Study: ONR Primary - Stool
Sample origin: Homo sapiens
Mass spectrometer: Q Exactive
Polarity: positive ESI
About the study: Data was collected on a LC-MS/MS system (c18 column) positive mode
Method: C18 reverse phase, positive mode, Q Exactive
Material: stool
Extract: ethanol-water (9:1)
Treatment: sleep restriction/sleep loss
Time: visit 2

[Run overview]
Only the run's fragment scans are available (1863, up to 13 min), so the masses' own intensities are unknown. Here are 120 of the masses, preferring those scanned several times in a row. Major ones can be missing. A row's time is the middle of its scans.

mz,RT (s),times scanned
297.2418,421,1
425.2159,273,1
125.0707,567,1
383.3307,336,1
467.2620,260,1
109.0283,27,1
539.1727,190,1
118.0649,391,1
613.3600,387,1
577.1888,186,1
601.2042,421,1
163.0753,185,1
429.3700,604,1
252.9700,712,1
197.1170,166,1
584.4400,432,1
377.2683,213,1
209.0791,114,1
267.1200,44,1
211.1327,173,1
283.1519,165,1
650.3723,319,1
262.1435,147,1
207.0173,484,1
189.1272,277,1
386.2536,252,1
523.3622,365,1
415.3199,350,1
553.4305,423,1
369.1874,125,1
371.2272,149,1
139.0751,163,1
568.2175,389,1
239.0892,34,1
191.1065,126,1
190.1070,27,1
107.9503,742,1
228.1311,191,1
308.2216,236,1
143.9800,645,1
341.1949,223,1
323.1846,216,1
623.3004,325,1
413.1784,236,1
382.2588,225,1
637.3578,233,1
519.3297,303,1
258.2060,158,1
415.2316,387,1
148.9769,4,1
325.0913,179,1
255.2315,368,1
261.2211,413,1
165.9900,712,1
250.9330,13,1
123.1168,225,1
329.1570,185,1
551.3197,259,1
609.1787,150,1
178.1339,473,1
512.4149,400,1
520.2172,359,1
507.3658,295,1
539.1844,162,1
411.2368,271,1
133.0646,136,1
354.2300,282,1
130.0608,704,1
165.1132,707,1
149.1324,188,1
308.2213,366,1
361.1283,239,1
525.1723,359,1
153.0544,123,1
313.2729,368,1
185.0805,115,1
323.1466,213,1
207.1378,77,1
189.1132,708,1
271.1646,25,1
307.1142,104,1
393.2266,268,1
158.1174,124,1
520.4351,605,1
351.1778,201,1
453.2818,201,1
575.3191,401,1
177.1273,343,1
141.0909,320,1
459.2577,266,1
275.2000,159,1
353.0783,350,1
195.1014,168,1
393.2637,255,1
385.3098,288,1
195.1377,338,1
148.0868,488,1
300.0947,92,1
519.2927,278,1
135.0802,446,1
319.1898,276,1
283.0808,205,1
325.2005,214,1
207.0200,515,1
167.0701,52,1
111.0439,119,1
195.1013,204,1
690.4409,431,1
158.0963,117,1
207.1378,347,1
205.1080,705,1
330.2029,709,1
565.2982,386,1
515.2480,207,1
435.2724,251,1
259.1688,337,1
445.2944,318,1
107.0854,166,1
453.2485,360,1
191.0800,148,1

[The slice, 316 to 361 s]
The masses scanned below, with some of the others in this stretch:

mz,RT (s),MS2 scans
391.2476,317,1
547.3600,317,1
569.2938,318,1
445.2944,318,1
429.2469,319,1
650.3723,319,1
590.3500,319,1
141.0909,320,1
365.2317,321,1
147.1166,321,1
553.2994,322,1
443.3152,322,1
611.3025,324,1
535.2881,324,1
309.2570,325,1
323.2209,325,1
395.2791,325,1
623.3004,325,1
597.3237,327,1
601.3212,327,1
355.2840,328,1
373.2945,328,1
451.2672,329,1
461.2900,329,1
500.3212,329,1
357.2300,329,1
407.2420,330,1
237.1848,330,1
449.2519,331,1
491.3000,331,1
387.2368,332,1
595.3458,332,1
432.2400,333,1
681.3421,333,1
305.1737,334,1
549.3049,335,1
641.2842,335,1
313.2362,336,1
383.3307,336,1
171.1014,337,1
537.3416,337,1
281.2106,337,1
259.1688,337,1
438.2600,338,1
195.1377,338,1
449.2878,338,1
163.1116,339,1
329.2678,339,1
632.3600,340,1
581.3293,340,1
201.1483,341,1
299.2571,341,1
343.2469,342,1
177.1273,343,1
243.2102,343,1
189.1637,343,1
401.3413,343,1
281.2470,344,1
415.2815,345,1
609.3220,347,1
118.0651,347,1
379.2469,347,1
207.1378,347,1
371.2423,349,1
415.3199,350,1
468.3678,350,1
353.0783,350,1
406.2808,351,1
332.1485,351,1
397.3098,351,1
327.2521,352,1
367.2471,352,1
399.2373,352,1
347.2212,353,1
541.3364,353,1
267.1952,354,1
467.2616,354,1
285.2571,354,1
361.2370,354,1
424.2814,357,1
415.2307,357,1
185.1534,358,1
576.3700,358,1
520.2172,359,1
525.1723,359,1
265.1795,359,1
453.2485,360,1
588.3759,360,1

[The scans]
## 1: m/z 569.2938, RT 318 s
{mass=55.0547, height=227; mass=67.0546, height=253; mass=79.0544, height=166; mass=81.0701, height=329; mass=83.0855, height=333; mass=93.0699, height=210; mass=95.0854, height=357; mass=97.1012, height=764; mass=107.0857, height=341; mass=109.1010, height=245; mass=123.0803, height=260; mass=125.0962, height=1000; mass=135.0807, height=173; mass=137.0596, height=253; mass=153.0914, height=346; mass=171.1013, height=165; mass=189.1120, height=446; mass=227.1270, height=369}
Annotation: Best ion formula, uncertain: C29H45O11+. This scan alone may not settle the call.
Annotated peaks: 55.0547: C4H7+ | 67.0546: C5H7+ | 79.0544: C6H7+ | 81.0701: C6H9+ | 83.0855: C6H11+ | 93.0699: C7H9+ | 95.0854: C7H11+ | 97.1012: C7H13+ | 107.0857: C8H11+ | 109.1010: C8H13+ | 137.0596: C8H9O2+ | 153.0914: C9H13O2+ | 171.1013: C9H15O3+ | 189.1120: C9H17O4+ | 227.1270: C12H19O4+

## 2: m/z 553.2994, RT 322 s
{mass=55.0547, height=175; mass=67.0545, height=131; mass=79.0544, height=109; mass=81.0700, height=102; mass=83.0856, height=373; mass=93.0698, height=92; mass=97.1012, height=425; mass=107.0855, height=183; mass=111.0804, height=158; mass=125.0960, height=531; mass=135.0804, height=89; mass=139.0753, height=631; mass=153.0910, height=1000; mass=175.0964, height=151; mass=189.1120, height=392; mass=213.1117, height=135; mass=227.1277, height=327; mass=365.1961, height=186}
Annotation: Best ion formula, uncertain: C29H45O10+. Another ion of the same compound would help confirm this.
Annotated peaks: 55.0547: C4H7+ | 67.0545: C5H7+ | 79.0544: C6H7+ | 81.0700: C6H9+ | 83.0856: C6H11+ | 93.0698: C7H9+ | 97.1012: C7H13+ | 107.0855: C8H11+ | 111.0804: C7H11O+ | 139.0753: C8H11O2+ | 153.0910: C9H13O2+ | 175.0964: C8H15O4+ | 189.1120: C9H17O4+ | 213.1117: C11H17O4+ | 227.1277: C12H19O4+ | 365.1961: C20H29O6+

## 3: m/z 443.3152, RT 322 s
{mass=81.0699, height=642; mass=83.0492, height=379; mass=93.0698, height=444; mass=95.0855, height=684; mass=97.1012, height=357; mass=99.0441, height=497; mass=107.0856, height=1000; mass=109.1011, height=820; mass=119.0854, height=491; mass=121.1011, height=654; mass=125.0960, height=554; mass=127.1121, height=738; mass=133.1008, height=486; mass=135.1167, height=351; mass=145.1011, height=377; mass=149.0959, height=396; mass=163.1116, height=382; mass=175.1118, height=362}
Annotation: Level 3: related to the [M+H]+ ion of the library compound, CC1(C(=O)O)CCC2(C)CCC3(C)C(=C2C1)CC(=O)C1C2(C)CCC(=O)C(C)(C)C2CCC13C, with -C2H2 (-26.0157 Da). (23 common, 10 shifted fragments) Ion C28H43O4+, neutral C28H42O4. The link is tentative.
Annotated peaks: 81.0699: C6H9+ | 83.0492: C5H7O+ | 93.0698: C7H9+ | 95.0855: C7H11+ | 97.1012: C7H13+ | 107.0856: C8H11+ | 109.1011: C8H13+ | 119.0854: C9H11+ | 135.1167: C10H15+ | 145.1011: C11H13+ | 149.0959: C10H13O+ | 163.1116: C11H15O+ | 175.1118: C12H15O+

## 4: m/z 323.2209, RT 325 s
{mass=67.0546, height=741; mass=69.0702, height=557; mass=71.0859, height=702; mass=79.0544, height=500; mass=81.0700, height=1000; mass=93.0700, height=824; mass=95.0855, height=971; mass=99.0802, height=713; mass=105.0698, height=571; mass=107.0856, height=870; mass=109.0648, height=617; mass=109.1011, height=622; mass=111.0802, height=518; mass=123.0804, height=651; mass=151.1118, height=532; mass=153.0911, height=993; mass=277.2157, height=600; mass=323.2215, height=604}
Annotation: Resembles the [M+H-H2O]+ spectrum of FA 18:3;O2 (m/z 293.2111); the precursor differs by +CH2O. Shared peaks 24, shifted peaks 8. That gives C19H31O4+. Treat the relationship as a lead only.
Annotated peaks: 67.0546: C5H7+ | 69.0702: C5H9+ | 79.0544: C6H7+ | 81.0700: C6H9+ | 93.0700: C7H9+ | 95.0855: C7H11+ | 99.0802: C6H11O+ | 105.0698: C8H9+ | 107.0856: C8H11+ | 109.0648: C7H9O+ | 109.1011: C8H13+ | 111.0802: C7H11O+ | 151.1118: C10H15O+ | 153.0911: C9H13O2+ | 323.2215: C19H31O4+ precursor

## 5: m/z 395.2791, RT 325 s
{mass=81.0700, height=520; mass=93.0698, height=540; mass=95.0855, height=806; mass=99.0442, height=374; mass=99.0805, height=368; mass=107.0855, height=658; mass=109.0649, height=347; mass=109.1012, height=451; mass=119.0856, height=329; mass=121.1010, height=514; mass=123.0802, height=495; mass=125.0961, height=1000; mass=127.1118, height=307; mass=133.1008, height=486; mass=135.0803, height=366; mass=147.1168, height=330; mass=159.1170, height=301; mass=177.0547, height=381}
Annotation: Composition C23H39O5+; not identified further. This scan alone may not settle the call.
Annotated peaks: 81.0700: C6H9+ | 93.0698: C7H9+ | 95.0855: C7H11+ | 99.0442: C5H7O2+ | 99.0805: C6H11O+ | 107.0855: C8H11+ | 109.0649: C7H9O+ | 109.1012: C8H13+ | 119.0856: C9H11+ | 127.1118: C8H15O+ | 147.1168: C11H15+ | 159.1170: C12H15+ | 177.0547: C10H9O3+

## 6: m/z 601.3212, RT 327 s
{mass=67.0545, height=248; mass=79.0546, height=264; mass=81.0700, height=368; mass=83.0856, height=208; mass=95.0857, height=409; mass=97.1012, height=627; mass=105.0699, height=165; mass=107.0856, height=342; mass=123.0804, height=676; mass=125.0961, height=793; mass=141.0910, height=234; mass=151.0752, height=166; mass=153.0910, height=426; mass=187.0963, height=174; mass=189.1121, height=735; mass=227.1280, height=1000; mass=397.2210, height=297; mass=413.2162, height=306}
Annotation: Likely formula C30H48O12 ([M+H]+, ion C30H49O12+).
Annotated peaks: 67.0545: C5H7+ | 79.0546: C6H7+ | 81.0700: C6H9+ | 83.0856: C6H11+ | 95.0857: C7H11+ | 97.1012: C7H13+ | 105.0699: C8H9+ | 107.0856: C8H11+ | 141.0910: C8H13O2+ | 151.0752: C9H11O2+ | 153.0910: C9H13O2+ | 187.0963: C9H15O4+ | 189.1121: C9H17O4+ | 227.1280: C12H19O4+ | 397.2210: C21H33O7+ | 413.2162: C21H33O8+

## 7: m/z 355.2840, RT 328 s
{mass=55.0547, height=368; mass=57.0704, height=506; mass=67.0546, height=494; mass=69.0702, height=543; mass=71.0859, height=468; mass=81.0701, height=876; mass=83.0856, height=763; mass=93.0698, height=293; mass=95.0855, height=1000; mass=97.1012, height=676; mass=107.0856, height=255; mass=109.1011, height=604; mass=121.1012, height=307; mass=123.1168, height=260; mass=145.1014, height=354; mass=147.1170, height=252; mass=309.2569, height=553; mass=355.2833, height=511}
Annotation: Composition C21H39O4+; not identified further.
Annotated peaks: 55.0547: C4H7+ | 57.0704: C4H9+ | 67.0546: C5H7+ | 69.0702: C5H9+ | 71.0859: C5H11+ | 81.0701: C6H9+ | 83.0856: C6H11+ | 93.0698: C7H9+ | 95.0855: C7H11+ | 97.1012: C7H13+ | 107.0856: C8H11+ | 109.1011: C8H13+ | 123.1168: C9H15+ | 145.1014: C11H13+ | 147.1170: C11H15+ | 355.2833: C21H39O4+ precursor

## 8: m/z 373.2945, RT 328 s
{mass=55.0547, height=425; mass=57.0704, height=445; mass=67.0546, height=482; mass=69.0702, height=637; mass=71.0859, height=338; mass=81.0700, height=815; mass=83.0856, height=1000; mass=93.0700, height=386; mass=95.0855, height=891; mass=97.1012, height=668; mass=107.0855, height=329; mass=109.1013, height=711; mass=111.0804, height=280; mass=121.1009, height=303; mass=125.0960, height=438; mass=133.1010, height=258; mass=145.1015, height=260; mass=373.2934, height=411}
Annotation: A weak lead: MG 18:1;O, C21H40O5, [M+H]+.
Annotated peaks: 55.0547: C4H7+ | 57.0704: C4H9+ | 67.0546: C5H7+ | 69.0702: C5H9+ | 71.0859: C5H11+ | 81.0700: C6H9+ | 83.0856: C6H11+ | 93.0700: C7H9+ | 95.0855: C7H11+ | 97.1012: C7H13+ | 107.0855: C8H11+ | 109.1013: C8H13+ | 111.0804: C7H11O+ | 145.1015: C11H13+ | 373.2934: C21H41O5+ precursor

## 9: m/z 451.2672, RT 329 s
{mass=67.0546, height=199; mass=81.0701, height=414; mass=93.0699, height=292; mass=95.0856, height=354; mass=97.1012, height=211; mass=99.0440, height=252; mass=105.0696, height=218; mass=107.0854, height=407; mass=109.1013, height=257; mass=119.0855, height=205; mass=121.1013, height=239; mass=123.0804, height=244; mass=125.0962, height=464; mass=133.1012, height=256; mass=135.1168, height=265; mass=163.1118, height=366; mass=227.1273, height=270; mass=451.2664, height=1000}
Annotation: Composition C25H39O7+; not identified further.
Annotated peaks: 67.0546: C5H7+ | 81.0701: C6H9+ | 93.0699: C7H9+ | 95.0856: C7H11+ | 97.1012: C7H13+ | 99.0440: C5H7O2+ | 105.0696: C8H9+ | 107.0854: C8H11+ | 109.1013: C8H13+ | 119.0855: C9H11+ | 135.1168: C10H15+ | 163.1118: C11H15O+ | 227.1273: C12H19O4+ | 451.2664: C25H39O7+ precursor

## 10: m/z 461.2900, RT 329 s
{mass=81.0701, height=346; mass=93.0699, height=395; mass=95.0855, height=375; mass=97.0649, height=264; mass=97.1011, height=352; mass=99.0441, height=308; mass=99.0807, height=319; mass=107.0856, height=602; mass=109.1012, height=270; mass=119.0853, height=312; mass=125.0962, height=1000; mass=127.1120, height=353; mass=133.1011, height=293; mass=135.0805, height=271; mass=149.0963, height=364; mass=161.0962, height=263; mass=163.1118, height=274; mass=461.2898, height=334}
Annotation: Composition C27H41O6+; not identified further.
Annotated peaks: 81.0701: C6H9+ | 93.0699: C7H9+ | 95.0855: C7H11+ | 97.0649: C6H9O+ | 97.1011: C7H13+ | 99.0441: C5H7O2+ | 99.0807: C6H11O+ | 107.0856: C8H11+ | 109.1012: C8H13+ | 119.0853: C9H11+ | 127.1120: C8H15O+ | 149.0963: C10H13O+ | 161.0962: C11H13O+ | 163.1118: C11H15O+ | 461.2898: C27H41O6+ precursor

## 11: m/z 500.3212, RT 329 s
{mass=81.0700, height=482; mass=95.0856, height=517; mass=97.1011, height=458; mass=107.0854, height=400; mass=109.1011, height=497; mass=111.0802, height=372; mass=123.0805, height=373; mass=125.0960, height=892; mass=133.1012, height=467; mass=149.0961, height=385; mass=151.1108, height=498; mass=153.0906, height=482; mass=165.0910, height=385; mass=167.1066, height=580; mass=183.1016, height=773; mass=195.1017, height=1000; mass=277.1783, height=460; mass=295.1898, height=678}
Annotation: Likely formula C26H42O8 ([M+NH4]+, ion C26H46NO8+). This scan alone may not settle the call.
Annotated peaks: 81.0700: C6H9+ | 95.0856: C7H11+ | 97.1011: C7H13+ | 107.0854: C8H11+ | 109.1011: C8H13+ | 111.0802: C7H11O+ | 149.0961: C10H13O+ | 151.1108: C10H15O+ | 153.0906: C9H13O2+ | 165.0910: C10H13O2+ | 167.1066: C10H15O2+ | 183.1016: C10H15O3+ | 195.1017: C11H15O3+ | 295.1898: C17H27O4+

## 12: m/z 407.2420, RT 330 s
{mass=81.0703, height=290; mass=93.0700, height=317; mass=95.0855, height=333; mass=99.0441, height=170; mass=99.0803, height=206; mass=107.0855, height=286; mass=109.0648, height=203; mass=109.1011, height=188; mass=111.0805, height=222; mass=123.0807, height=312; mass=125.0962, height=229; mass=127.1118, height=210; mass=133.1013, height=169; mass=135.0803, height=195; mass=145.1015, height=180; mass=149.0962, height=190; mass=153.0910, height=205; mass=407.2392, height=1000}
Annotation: Ion C21H36NaO6+; neutral C21H36O6, RDBE 4; structure open.
Annotated peaks: 81.0703: C6H9+ | 93.0700: C7H9+ | 95.0855: C7H11+ | 99.0441: C5H7O2+ | 99.0803: C6H11O+ | 107.0855: C8H11+ | 109.0648: C7H9O+ | 109.1011: C8H13+ | 111.0805: C7H11O+ | 127.1118: C8H15O+ | 145.1015: C11H13+ | 149.0962: C10H13O+ | 153.0910: C9H13O2+ | 407.2392: C21H36NaO6+ precursor

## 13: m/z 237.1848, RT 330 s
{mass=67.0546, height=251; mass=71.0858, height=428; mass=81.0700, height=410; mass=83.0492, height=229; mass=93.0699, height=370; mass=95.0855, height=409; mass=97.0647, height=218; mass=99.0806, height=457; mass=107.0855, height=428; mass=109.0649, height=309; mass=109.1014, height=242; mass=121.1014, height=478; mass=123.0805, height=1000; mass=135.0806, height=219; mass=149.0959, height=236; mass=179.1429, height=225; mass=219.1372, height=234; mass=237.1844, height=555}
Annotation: Composition C15H25O2+; not identified further.
Annotated peaks: 67.0546: C5H7+ | 71.0858: C5H11+ | 81.0700: C6H9+ | 83.0492: C5H7O+ | 93.0699: C7H9+ | 95.0855: C7H11+ | 97.0647: C6H9O+ | 99.0806: C6H11O+ | 107.0855: C8H11+ | 109.0649: C7H9O+ | 109.1014: C8H13+ | 149.0959: C10H13O+ (loss of C5H12O) | 179.1429: C12H19O+ (loss of C3H6O) | 237.1844: C15H25O2+ precursor

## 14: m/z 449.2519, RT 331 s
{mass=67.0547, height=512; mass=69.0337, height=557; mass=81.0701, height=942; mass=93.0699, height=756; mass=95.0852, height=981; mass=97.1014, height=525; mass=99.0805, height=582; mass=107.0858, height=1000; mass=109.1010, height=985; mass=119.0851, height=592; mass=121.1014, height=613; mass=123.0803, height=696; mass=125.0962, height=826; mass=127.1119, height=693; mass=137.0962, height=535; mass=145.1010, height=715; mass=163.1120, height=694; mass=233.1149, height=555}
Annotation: Formula C25H36O7 ([M+H]+), rings plus double bonds: 8. No structure assigned.
Annotated peaks: 67.0547: C5H7+ | 69.0337: C4H5O+ | 81.0701: C6H9+ | 93.0699: C7H9+ | 95.0852: C7H11+ | 97.1014: C7H13+ | 99.0805: C6H11O+ | 107.0858: C8H11+ | 109.1010: C8H13+ | 119.0851: C9H11+ | 127.1119: C8H15O+ | 137.0962: C9H13O+ | 145.1010: C11H13+ | 163.1120: C11H15O+

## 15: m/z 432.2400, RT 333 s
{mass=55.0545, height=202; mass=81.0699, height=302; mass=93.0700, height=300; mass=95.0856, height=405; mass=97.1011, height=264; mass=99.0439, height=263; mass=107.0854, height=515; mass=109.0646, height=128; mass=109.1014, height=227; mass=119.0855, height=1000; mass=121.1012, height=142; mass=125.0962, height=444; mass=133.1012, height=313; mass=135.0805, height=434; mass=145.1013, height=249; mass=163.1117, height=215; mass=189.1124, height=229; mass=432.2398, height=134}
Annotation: Formula C21H37NO6S ([M+H]+), rings plus double bonds: 4. No structure assigned.
Annotated peaks: 55.0545: C4H7+ | 81.0699: C6H9+ | 93.0700: C7H9+ | 95.0856: C7H11+ | 97.1011: C7H13+ | 99.0439: C5H7O2+ | 107.0854: C8H11+ | 109.0646: C7H9O+ | 109.1014: C8H13+ | 119.0855: C9H11+ | 145.1013: C11H13+ | 163.1117: C11H15O+ | 189.1124: C9H17O4+ | 432.2398: C21H38NO6S+ precursor

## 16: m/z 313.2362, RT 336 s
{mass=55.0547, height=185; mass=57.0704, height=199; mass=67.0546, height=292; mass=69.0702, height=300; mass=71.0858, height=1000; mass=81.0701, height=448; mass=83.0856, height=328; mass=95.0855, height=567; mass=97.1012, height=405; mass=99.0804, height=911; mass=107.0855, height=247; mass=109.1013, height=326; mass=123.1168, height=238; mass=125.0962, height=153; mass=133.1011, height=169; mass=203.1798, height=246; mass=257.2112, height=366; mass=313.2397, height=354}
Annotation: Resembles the [M+H-H2O]+ spectrum of MG 16:1 (m/z 311.2581); the precursor differs by +O -CH2. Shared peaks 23, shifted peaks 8. That gives C18H33O4+. Treat the relationship as a lead only.
Annotated peaks: 55.0547: C4H7+ | 57.0704: C4H9+ | 67.0546: C5H7+ | 69.0702: C5H9+ | 71.0858: C5H11+ | 81.0701: C6H9+ | 83.0856: C6H11+ | 95.0855: C7H11+ | 97.1012: C7H13+ | 99.0804: C6H11O+ | 107.0855: C8H11+ | 109.1013: C8H13+ | 123.1168: C9H15+ | 313.2397: C18H33O4+ precursor

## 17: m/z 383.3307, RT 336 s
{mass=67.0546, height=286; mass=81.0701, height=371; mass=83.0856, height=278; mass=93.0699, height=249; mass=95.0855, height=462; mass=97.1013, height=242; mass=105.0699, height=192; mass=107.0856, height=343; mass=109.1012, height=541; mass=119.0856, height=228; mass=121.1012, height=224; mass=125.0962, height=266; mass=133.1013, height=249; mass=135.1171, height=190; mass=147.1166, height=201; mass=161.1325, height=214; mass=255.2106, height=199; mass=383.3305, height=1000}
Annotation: Composition C27H43O+; not identified further.
Annotated peaks: 67.0546: C5H7+ | 81.0701: C6H9+ | 83.0856: C6H11+ | 93.0699: C7H9+ | 95.0855: C7H11+ | 97.1013: C7H13+ | 105.0699: C8H9+ | 107.0856: C8H11+ | 109.1012: C8H13+ | 119.0856: C9H11+ | 135.1171: C10H15+ | 147.1166: C11H15+ | 161.1325: C12H17+ | 255.2106: C19H27+ | 383.3305: C27H43O+ precursor

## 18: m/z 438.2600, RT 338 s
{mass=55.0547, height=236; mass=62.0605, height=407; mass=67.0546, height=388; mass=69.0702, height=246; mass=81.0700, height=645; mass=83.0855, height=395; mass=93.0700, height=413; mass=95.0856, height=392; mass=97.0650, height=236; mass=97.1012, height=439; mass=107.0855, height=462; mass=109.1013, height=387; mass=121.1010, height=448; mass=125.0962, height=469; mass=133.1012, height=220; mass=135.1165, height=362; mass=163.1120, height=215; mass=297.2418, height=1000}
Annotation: lysophosphatidylethanolamine; LPE 15:1; C20H40NO7P; [M+H]+.
Annotated peaks: 55.0547: C4H7+ | 62.0605: C2H8NO+ | 67.0546: C5H7+ | 69.0702: C5H9+ | 81.0700: C6H9+ | 83.0855: C6H11+ | 93.0700: C7H9+ | 95.0856: C7H11+ | 97.0650: C6H9O+ | 97.1012: C7H13+ | 107.0855: C8H11+ | 109.1013: C8H13+ | 135.1165: C10H15+ | 163.1120: C11H15O+ | 297.2418: C18H33O3+

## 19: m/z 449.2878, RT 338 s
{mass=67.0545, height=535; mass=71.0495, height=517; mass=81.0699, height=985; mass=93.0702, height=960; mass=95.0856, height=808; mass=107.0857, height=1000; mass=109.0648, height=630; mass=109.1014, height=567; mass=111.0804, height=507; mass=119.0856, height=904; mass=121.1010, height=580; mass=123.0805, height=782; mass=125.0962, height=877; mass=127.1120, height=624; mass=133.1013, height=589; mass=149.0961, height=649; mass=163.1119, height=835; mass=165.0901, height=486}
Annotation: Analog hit: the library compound | CC(=O)OC1C(=O)C(C)=C(CCC(C)CC(=O)O)C2(C)CCCC(C)(C)C12 | [M+H]+ | delta +70.0419 | +C4H6O. (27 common, 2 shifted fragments) That gives C26H40O6 ([M+H]+). The scaffold is a hypothesis.
Annotated peaks: 67.0545: C5H7+ | 71.0495: C4H7O+ | 81.0699: C6H9+ | 93.0702: C7H9+ | 95.0856: C7H11+ | 107.0857: C8H11+ | 109.0648: C7H9O+ | 109.1014: C8H13+ | 119.0856: C9H11+ | 149.0961: C10H13O+ | 163.1119: C11H15O+ | 165.0901: C10H13O2+

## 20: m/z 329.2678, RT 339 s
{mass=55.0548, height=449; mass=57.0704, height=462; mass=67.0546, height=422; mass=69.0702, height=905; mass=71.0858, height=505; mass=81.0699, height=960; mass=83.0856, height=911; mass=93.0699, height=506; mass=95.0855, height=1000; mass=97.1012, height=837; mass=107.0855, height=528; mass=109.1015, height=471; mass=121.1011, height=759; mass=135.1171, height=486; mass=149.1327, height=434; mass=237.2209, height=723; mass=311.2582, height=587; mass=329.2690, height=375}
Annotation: [M+H]+ of MG 16:1, C19H36O4.
Annotated peaks: 55.0548: C4H7+ | 57.0704: C4H9+ | 67.0546: C5H7+ | 69.0702: C5H9+ | 71.0858: C5H11+ | 81.0699: C6H9+ | 83.0856: C6H11+ | 93.0699: C7H9+ | 95.0855: C7H11+ | 97.1012: C7H13+ | 107.0855: C8H11+ | 109.1015: C8H13+ | 135.1171: C10H15+ | 149.1327: C11H17+ | 237.2209: C16H29O+ (loss of C3H8O3) | 311.2582: C19H35O3+ (loss of H2O) | 329.2690: C19H37O4+ precursor

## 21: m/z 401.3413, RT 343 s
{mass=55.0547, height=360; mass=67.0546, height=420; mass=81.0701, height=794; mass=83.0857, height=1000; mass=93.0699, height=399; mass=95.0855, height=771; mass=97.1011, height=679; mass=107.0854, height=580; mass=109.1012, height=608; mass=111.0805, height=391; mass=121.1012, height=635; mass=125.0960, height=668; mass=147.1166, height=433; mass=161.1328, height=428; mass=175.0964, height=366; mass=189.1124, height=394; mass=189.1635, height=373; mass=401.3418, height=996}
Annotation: Composition C27H45O2+; not identified further.
Annotated peaks: 55.0547: C4H7+ | 67.0546: C5H7+ | 81.0701: C6H9+ | 83.0857: C6H11+ | 93.0699: C7H9+ | 95.0855: C7H11+ | 97.1011: C7H13+ | 107.0854: C8H11+ | 109.1012: C8H13+ | 111.0805: C7H11O+ | 147.1166: C11H15+ | 161.1328: C12H17+ | 189.1635: C14H21+ | 401.3418: C27H45O2+ precursor

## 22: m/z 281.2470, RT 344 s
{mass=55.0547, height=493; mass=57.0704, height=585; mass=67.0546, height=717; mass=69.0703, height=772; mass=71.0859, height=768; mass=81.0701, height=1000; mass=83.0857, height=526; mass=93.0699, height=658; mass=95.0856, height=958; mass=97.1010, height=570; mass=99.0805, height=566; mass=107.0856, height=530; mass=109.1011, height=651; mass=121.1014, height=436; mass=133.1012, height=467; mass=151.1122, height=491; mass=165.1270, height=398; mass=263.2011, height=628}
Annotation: C18H32O2, [M+H]+: FA 18:2 or an isomer (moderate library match). Could also be Chaulmoogric Acid.
Annotated peaks: 55.0547: C4H7+ | 57.0704: C4H9+ | 67.0546: C5H7+ | 69.0703: C5H9+ | 71.0859: C5H11+ | 81.0701: C6H9+ | 83.0857: C6H11+ | 93.0699: C7H9+ | 95.0856: C7H11+ | 97.1010: C7H13+ | 99.0805: C6H11O+ | 107.0856: C8H11+ | 109.1011: C8H13+

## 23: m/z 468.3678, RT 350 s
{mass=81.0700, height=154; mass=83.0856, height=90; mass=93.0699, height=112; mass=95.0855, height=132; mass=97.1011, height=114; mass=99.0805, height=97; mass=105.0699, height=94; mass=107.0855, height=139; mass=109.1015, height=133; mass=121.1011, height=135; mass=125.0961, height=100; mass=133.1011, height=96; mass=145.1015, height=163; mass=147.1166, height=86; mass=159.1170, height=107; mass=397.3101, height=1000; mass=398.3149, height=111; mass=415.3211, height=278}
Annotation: Tentative: trihydroxycholestanoic acid (C27H46O5, [M+NH4]+), CC(CCCC(C)C1CCC2C3C(O)CC4CC(O)CCC4(C)C3CC(O)C12C)C(=O)O, or a close isomer.
Annotated peaks: 81.0700: C6H9+ | 93.0699: C7H9+ | 95.0855: C7H11+ | 97.1011: C7H13+ | 105.0699: C8H9+ | 107.0855: C8H11+ | 109.1015: C8H13+ | 145.1015: C11H13+ | 147.1166: C11H15+ | 159.1170: C12H15+ | 397.3101: C27H41O2+ | 415.3211: C27H43O3+ (loss of 2 H2O + NH3)

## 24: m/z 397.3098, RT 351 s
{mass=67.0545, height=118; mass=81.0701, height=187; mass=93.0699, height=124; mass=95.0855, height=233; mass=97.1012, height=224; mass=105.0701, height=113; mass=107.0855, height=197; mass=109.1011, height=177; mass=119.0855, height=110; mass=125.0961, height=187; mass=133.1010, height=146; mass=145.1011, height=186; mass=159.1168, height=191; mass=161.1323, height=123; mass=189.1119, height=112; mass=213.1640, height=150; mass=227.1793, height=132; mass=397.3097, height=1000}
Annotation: Composition C27H41O2+; not identified further.
Annotated peaks: 67.0545: C5H7+ | 81.0701: C6H9+ | 93.0699: C7H9+ | 95.0855: C7H11+ | 97.1012: C7H13+ | 105.0701: C8H9+ | 107.0855: C8H11+ | 109.1011: C8H13+ | 119.0855: C9H11+ | 145.1011: C11H13+ | 159.1168: C12H15+ | 161.1323: C12H17+ | 213.1640: C16H21+ | 227.1793: C17H23+ | 397.3097: C27H41O2+ precursor

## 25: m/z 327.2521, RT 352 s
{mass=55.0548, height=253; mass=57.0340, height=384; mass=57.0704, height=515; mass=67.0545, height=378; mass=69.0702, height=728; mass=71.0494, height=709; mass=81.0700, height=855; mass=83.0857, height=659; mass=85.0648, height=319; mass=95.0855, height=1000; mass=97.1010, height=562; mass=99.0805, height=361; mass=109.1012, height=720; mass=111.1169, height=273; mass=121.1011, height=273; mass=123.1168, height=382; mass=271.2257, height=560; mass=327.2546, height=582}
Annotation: Composition C19H35O4+; not identified further.
Annotated peaks: 55.0548: C4H7+ | 57.0340: C3H5O+ | 57.0704: C4H9+ | 67.0545: C5H7+ | 69.0702: C5H9+ | 71.0494: C4H7O+ | 81.0700: C6H9+ | 83.0857: C6H11+ | 85.0648: C5H9O+ | 95.0855: C7H11+ | 97.1010: C7H13+ | 99.0805: C6H11O+ | 109.1012: C8H13+ | 111.1169: C8H15+ | 123.1168: C9H15+ | 271.2257: C16H31O3+ (loss of C3H4O) | 327.2546: C19H35O4+ precursor

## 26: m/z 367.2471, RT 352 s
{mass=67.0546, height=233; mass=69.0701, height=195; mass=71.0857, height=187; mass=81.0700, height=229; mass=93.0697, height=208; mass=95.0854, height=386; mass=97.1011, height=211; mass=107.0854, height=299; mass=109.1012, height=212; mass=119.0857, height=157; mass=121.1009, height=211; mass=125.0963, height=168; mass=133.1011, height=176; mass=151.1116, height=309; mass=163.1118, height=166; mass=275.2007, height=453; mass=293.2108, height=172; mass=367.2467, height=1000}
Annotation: Best ion formula, uncertain: C21H35O5+.
Annotated peaks: 67.0546: C5H7+ | 69.0701: C5H9+ | 71.0857: C5H11+ | 81.0700: C6H9+ | 93.0697: C7H9+ | 95.0854: C7H11+ | 97.1011: C7H13+ | 107.0854: C8H11+ | 109.1012: C8H13+ | 119.0857: C9H11+ | 151.1116: C10H15O+ | 163.1118: C11H15O+ | 275.2007: C18H27O2+ (loss of C3H8O3) | 293.2108: C18H29O3+ (loss of C3H6O2) | 367.2467: C21H35O5+ precursor

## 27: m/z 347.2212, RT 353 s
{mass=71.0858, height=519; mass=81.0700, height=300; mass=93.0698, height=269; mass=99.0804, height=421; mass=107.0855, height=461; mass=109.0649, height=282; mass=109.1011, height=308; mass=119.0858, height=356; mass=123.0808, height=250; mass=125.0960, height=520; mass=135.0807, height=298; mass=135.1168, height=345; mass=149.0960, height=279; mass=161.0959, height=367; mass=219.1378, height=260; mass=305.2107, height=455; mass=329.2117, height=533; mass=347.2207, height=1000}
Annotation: Composition C21H31O4+; not identified further.
Annotated peaks: 71.0858: C5H11+ | 81.0700: C6H9+ | 93.0698: C7H9+ | 99.0804: C6H11O+ | 107.0855: C8H11+ | 109.0649: C7H9O+ | 109.1011: C8H13+ | 119.0858: C9H11+ | 135.1168: C10H15+ | 149.0960: C10H13O+ | 161.0959: C11H13O+ | 219.1378: C14H19O2+ | 305.2107: C19H29O3+ (loss of C2H2O) | 329.2117: C21H29O3+ (loss of H2O) | 347.2207: C21H31O4+ precursor

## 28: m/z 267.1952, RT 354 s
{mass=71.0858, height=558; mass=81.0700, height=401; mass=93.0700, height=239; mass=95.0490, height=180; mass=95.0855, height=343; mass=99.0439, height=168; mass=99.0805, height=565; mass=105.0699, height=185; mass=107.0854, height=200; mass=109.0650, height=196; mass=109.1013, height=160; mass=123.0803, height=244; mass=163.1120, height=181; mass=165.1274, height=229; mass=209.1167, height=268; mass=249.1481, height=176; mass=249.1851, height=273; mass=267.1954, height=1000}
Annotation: Level 3: related to FA 18:3;O, with -C2H4 (-28.0313 Da). (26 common, 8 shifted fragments) That gives C16H26O3 ([M+H]+). The scaffold is a hypothesis.
Annotated peaks: 71.0858: C5H11+ | 81.0700: C6H9+ | 93.0700: C7H9+ | 95.0490: C6H7O+ | 95.0855: C7H11+ | 99.0805: C6H11O+ | 105.0699: C8H9+ | 107.0854: C8H11+ | 109.0650: C7H9O+ | 109.1013: C8H13+ | 163.1120: C11H15O+ | 165.1274: C11H17O+ | 249.1851: C16H25O2+ (loss of H2O) | 267.1954: C16H27O3+ precursor

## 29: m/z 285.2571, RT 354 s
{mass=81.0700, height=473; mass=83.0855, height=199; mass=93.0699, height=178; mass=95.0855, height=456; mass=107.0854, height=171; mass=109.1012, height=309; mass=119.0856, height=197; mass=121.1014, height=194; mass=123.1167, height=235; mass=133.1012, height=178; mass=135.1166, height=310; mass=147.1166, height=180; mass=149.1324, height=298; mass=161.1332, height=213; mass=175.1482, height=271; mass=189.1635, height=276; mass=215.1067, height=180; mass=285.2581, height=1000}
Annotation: Composition C21H33+; not identified further.
Annotated peaks: 81.0700: C6H9+ | 83.0855: C6H11+ | 93.0699: C7H9+ | 95.0855: C7H11+ | 107.0854: C8H11+ | 109.1012: C8H13+ | 119.0856: C9H11+ | 123.1167: C9H15+ | 135.1166: C10H15+ | 147.1166: C11H15+ | 149.1324: C11H17+ | 161.1332: C12H17+ | 175.1482: C13H19+ | 189.1635: C14H21+ (loss of C7H12) | 285.2581: C21H33+ precursor

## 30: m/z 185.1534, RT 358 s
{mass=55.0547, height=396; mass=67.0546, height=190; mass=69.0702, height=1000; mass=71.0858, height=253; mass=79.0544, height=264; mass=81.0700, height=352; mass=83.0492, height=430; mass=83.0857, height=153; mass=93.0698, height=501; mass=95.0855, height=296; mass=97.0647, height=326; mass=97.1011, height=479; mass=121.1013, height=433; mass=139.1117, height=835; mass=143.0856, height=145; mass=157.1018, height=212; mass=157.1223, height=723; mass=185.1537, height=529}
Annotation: Composition C11H21O2+; not identified further.
Annotated peaks: 55.0547: C4H7+ | 67.0546: C5H7+ | 69.0702: C5H9+ | 71.0858: C5H11+ | 79.0544: C6H7+ | 81.0700: C6H9+ | 83.0492: C5H7O+ | 83.0857: C6H11+ | 93.0698: C7H9+ | 95.0855: C7H11+ (loss of C4H10O2) | 97.0647: C6H9O+ (loss of C5H12O) | 97.1011: C7H13+ (loss of C4H8O2) | 139.1117: C9H15O+ (loss of C2H6O) | 157.1223: C9H17O2+ (loss of C2H4) | 185.1537: C11H21O2+ precursor

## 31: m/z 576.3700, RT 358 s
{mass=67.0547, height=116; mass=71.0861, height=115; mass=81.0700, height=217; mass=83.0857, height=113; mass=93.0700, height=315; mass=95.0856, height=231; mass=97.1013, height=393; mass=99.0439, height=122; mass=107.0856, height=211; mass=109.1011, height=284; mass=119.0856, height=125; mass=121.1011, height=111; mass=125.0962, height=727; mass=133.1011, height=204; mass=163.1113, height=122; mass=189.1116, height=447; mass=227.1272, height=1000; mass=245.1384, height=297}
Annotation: Likely formula C29H50O10 ([M+NH4]+, ion C29H54NO10+).
Annotated peaks: 67.0547: C5H7+ | 71.0861: C5H11+ | 81.0700: C6H9+ | 83.0857: C6H11+ | 93.0700: C7H9+ | 95.0856: C7H11+ | 97.1013: C7H13+ | 99.0439: C5H7O2+ | 107.0856: C8H11+ | 109.1011: C8H13+ | 119.0856: C9H11+ | 163.1113: C11H15O+ | 189.1116: C9H17O4+ | 227.1272: C12H19O4+ | 245.1384: C12H21O5+

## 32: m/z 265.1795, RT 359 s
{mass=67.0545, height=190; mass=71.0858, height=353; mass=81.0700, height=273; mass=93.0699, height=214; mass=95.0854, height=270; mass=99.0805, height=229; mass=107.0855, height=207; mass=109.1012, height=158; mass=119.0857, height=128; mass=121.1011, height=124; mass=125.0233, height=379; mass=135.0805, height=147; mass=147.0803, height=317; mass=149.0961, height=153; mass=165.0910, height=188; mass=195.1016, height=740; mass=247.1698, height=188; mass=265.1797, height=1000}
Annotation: Composition C16H25O3+; not identified further.
Annotated peaks: 67.0545: C5H7+ | 71.0858: C5H11+ | 81.0700: C6H9+ | 93.0699: C7H9+ | 95.0854: C7H11+ | 99.0805: C6H11O+ | 107.0855: C8H11+ | 109.1012: C8H13+ | 119.0857: C9H11+ | 125.0233: C6H5O3+ | 147.0803: C10H11O+ | 149.0961: C10H13O+ | 165.0910: C10H13O2+ | 195.1016: C11H15O3+ (loss of C5H10) | 247.1698: C16H23O2+ (loss of H2O) | 265.1797: C16H25O3+ precursor

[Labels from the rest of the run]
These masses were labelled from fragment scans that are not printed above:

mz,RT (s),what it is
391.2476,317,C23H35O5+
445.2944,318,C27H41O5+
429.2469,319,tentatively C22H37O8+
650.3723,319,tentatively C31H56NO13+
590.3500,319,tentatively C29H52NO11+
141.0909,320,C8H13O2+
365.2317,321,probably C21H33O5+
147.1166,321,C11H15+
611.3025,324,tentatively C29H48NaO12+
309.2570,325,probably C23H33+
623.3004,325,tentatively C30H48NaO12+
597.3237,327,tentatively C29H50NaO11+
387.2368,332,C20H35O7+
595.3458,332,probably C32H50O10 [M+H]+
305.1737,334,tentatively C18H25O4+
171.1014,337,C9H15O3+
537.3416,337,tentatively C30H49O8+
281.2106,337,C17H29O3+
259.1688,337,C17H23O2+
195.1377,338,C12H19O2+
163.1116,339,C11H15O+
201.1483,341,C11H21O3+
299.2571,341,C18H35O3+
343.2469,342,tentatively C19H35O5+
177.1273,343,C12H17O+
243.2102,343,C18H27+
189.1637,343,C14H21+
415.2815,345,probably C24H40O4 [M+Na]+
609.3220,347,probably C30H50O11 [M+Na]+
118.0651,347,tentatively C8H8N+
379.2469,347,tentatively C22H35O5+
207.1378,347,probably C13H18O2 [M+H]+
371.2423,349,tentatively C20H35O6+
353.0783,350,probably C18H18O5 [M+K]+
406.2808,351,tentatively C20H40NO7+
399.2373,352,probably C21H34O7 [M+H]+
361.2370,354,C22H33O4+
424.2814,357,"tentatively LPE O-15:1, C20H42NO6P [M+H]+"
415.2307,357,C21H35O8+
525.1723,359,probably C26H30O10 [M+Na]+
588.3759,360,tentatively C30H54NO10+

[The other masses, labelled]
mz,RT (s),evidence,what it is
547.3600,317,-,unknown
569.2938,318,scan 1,tentatively C29H45O11+
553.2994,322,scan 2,tentatively C29H45O10+
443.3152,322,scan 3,probably C28H42O4 [M+H]+
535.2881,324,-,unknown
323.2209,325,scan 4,C19H31O4+
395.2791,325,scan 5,probably C23H39O5+
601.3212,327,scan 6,probably C30H48O12 [M+H]+
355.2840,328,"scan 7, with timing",probably [M+H-H2O]+ of the molecule that gives 373.2945 (tentatively MG 18:1;O)
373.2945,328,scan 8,"tentatively MG 18:1;O, C21H40O5 [M+H]+"
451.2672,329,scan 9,C25H39O7+
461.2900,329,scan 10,C27H41O6+
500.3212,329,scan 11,probably C26H42O8 [M+NH4]+
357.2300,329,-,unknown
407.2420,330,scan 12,C21H36NaO6+
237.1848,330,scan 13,C15H25O2+
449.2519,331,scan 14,probably C25H36O7 [M+H]+
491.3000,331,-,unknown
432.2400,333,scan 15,probably C21H37NO6S [M+H]+
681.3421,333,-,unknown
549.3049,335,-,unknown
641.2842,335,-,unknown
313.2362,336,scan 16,C18H33O4+
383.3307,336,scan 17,C27H43O+
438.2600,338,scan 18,"LPE 15:1, C20H40NO7P [M+H]+"
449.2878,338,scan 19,probably C26H40O6 [M+H]+
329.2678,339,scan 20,"MG 16:1, C19H36O4 [M+H]+"
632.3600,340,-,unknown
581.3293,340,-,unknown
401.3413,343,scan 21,C27H45O2+
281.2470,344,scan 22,"tentatively FA 18:2 or an isomer, C18H32O2 [M+H]+"
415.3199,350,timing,probably [M+H-2H2O]+ of the molecule that gives 468.3678 (tentatively trihydroxycholestanoic acid or an isomer)
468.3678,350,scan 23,"tentatively trihydroxycholestanoic acid or an isomer, C27H46O5 [M+NH4]+"
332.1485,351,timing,probably [M+NH4]+ of the molecule that gives 353.0783 (C18H18O5)
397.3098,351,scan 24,C27H41O2+
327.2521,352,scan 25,C19H35O4+
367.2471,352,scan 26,tentatively C21H35O5+
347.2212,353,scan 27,C21H31O4+
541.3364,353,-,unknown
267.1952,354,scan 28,probably C16H26O3 [M+H]+
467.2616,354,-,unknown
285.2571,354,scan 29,C21H33+
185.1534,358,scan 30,C11H21O2+
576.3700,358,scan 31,probably C29H50O10 [M+NH4]+
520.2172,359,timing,probably [M+NH4]+ of the molecule that gives 525.1723 (C26H30O10)
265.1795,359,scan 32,C16H25O3+
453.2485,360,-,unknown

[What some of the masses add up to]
- At 328 s, 2 masses probably come from one molecule, tentatively MG 18:1;O (C21H40O5): 373.2945 [M+H]+ and 355.2840 [M+H-H2O]+.
- At 350 s, 2 masses probably come from one molecule, tentatively trihydroxycholestanoic acid or an isomer (C27H46O5): 468.3678 [M+NH4]+ and 415.3199 [M+H-2H2O]+.
- At 350 s, 2 masses probably come from one molecule, C18H18O5: 353.0783 [M+K]+ and 332.1485 [M+NH4]+.
- At 359 s, 2 masses probably come from one molecule, C26H30O10: 525.1723 [M+Na]+ and 520.2172 [M+NH4]+.